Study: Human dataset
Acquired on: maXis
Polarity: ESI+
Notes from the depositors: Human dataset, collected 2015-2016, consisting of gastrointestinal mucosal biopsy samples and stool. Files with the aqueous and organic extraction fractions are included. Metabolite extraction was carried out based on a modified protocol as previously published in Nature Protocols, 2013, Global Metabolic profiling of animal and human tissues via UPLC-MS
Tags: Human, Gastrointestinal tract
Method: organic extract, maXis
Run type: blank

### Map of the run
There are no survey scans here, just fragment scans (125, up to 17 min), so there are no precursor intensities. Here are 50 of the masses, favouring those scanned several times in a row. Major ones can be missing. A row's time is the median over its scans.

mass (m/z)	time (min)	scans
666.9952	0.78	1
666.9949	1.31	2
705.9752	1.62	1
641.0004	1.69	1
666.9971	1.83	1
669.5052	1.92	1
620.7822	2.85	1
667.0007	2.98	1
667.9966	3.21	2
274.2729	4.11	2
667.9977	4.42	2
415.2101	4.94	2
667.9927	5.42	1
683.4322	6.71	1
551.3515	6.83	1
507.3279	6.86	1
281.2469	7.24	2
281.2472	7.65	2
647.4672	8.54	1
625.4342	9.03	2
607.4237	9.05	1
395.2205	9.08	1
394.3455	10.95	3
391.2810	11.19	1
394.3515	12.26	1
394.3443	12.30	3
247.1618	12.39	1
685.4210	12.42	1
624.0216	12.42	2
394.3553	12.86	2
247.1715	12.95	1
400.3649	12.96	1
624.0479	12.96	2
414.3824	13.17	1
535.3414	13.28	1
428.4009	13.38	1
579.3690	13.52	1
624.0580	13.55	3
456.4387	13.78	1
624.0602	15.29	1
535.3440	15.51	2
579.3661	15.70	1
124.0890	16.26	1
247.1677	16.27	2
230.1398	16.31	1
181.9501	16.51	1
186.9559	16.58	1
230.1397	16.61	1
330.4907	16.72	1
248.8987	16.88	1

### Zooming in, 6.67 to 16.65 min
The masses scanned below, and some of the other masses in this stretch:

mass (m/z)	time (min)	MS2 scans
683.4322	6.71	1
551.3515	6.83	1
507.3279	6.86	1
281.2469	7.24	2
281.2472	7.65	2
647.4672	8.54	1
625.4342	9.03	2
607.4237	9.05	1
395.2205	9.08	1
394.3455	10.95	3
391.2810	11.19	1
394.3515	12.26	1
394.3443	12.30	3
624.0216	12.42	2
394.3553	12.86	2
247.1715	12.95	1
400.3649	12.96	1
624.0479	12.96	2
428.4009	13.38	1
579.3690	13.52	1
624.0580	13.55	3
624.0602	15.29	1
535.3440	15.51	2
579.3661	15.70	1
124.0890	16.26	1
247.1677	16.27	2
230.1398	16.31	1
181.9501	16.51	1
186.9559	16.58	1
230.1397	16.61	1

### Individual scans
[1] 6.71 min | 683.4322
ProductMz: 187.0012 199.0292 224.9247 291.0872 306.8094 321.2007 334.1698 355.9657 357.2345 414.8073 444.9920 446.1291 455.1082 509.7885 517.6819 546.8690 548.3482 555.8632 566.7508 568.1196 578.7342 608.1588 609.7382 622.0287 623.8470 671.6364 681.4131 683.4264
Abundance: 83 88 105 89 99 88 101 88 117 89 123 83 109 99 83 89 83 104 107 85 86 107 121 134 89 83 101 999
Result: Ion formula C35H64NaO11+; adduct and structure open. This ion alone may not settle the call.

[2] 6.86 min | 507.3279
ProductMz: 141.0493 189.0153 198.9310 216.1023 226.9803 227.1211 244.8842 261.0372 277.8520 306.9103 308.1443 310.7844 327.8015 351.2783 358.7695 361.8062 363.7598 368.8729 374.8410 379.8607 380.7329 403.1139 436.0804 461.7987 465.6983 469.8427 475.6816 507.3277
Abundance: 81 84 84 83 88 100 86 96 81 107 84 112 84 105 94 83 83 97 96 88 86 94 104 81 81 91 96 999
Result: Tentative composition C27H48NaO7+. This ion alone may not settle the call.

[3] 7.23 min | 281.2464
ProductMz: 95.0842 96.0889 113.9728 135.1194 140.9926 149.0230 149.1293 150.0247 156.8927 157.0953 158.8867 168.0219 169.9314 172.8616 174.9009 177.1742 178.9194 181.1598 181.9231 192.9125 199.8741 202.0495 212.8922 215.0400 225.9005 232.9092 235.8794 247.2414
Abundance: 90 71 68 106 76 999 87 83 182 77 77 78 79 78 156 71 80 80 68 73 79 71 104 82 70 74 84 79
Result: Tentative composition C18H33O2+. A better scan would help confirm this. Much of the strong signal is not assigned to this ion.

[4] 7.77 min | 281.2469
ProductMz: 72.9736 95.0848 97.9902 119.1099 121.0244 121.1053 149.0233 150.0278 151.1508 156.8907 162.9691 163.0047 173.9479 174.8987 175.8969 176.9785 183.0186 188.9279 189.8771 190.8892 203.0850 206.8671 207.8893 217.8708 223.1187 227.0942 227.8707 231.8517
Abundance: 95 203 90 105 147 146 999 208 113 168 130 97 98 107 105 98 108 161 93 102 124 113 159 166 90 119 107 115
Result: Tentative composition C18H33O2+. Much of the strong signal is not assigned to this ion.

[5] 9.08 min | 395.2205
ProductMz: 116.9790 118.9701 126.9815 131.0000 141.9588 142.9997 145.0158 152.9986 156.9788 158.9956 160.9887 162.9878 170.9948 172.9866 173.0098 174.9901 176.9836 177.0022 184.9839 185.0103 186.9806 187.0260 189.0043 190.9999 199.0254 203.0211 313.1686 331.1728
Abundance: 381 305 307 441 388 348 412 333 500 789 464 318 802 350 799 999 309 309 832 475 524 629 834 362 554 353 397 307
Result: Reads as metal adduct ion. A better scan would help confirm this. (p = 0.67)

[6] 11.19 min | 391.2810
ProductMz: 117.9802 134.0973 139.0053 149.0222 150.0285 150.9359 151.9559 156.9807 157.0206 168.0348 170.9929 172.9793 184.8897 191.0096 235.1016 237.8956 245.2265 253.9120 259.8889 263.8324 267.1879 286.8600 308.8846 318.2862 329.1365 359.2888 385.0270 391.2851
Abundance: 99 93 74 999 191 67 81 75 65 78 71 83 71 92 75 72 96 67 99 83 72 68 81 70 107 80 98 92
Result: Ion formula C24H39O4+; adduct and structure open. (p = 0.97). Class: Benzene and substituted derivatives. A better scan would help confirm this.
Peaks:
  149.0222 C8H5O3+
  245.2265 C18H29+ loss of C6H10O4
  391.2851 precursor

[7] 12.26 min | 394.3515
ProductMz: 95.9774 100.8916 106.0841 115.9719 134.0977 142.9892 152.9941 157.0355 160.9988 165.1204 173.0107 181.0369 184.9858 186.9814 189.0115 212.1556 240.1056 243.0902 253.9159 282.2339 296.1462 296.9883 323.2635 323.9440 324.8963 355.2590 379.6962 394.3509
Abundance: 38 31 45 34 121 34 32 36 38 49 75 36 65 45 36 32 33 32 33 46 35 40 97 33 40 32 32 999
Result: Tentative composition C21H48NO5+. This spectrum alone may not be enough to confirm it.

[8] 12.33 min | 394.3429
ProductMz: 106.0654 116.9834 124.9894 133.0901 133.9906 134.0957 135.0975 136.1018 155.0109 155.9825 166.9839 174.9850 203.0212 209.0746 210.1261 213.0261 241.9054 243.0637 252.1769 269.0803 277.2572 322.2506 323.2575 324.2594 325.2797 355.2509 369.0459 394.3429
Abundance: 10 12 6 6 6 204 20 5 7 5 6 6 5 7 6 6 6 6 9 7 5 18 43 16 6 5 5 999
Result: [M+H]+ of C28H43N; a weak lead is DODPA, CC(C)(C)CC(C)(C)c1ccc(Nc2ccc(C(C)(C)CC(C)(C)C)cc2)cc1 or something close to it. A better scan would help confirm this. (p = 0.61).
Possible structures for C28H43N [M+H]+ (probability):
  DODPA, CC(C)(C)CC(C)(C)c1ccc(Nc2ccc(C(C)(C)CC(C)(C)C)cc2)cc1 (43%)
  CCC(C)CC(C)(C)c1ccc(Nc2ccc(C(C)(C)CC(C)(C)C)cc2)cc1 (3%)
  other (54%)
Peaks:
  106.0654 C7H8N+
  134.0957 C9H12N+
  322.2506 C23H32N+ loss of C5H12
  394.3429 precursor

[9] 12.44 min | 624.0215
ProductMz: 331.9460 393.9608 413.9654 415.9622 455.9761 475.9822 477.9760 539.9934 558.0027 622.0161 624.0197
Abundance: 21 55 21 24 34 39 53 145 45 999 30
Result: Reads as inorganic or metal-containing ion. (p = 0.80)

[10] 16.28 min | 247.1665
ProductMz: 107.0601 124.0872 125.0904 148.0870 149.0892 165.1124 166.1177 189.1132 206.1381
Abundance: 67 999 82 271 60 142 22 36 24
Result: Tentative composition C12H19N6+. (p = 0.74).
Peaks:
  107.0601 C6H7N2+ loss of C6H12N4
  124.0872 C6H10N3+ loss of C6H9N3
  148.0870 C8H10N3+ loss of C4H9N3
  165.1124 C8H13N4+ loss of C4H6N2

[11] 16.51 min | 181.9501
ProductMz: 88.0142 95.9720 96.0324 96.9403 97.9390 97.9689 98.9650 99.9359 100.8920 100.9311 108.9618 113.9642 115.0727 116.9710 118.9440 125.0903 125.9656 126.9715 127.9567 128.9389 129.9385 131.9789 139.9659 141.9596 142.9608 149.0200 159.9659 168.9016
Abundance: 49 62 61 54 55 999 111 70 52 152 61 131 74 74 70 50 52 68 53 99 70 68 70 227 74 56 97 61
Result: Reads as inorganic or metal-containing ion. (p = 0.80)

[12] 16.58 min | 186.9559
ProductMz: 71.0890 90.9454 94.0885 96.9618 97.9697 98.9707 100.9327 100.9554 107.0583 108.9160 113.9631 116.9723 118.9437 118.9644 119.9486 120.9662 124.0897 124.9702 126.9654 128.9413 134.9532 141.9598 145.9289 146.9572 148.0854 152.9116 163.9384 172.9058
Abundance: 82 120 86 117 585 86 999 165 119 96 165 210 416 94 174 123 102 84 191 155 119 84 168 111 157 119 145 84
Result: Reads as inorganic or metal-containing ion. A better scan would help confirm this. (p = 0.78)

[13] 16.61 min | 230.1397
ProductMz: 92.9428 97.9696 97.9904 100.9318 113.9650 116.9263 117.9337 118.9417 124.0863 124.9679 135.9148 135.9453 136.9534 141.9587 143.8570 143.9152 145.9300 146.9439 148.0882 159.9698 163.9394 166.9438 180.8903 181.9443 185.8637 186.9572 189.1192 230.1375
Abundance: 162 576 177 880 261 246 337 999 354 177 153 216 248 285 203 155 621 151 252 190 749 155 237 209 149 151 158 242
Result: Ion formula C12H16N5+; adduct and structure open. A better scan would help confirm this. Much of the strong signal is not assigned to this ion.

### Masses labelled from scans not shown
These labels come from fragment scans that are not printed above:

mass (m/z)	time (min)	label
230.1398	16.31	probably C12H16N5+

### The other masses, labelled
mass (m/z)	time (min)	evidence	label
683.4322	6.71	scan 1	probably C35H64NaO11+
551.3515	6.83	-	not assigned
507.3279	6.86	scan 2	tentatively C27H48NaO7+
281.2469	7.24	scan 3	tentatively C18H33O2+ (the spectrum may be mixed)
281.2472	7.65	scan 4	tentatively C18H33O2+ (the spectrum may be mixed)
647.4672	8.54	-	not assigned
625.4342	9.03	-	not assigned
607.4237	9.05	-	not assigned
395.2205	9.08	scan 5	probably a metal adduct ion
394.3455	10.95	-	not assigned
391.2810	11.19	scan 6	probably C24H39O4+
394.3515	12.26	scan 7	tentatively C21H48NO5+
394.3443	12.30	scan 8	tentatively DODPA or an isomer, C28H43N [M+H]+, usually a lab contaminant
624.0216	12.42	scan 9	probably an inorganic or metal-containing ion
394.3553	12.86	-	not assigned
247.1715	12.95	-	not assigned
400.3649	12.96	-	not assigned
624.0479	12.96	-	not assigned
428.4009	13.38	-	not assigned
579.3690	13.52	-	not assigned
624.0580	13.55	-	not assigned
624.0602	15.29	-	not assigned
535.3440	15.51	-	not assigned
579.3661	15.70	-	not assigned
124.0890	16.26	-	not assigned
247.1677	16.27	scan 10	tentatively C12H19N6+
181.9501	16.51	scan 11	probably an inorganic or metal-containing ion
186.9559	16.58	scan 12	probably an inorganic or metal-containing ion
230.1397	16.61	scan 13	probably C12H16N5+ (the spectrum may be mixed)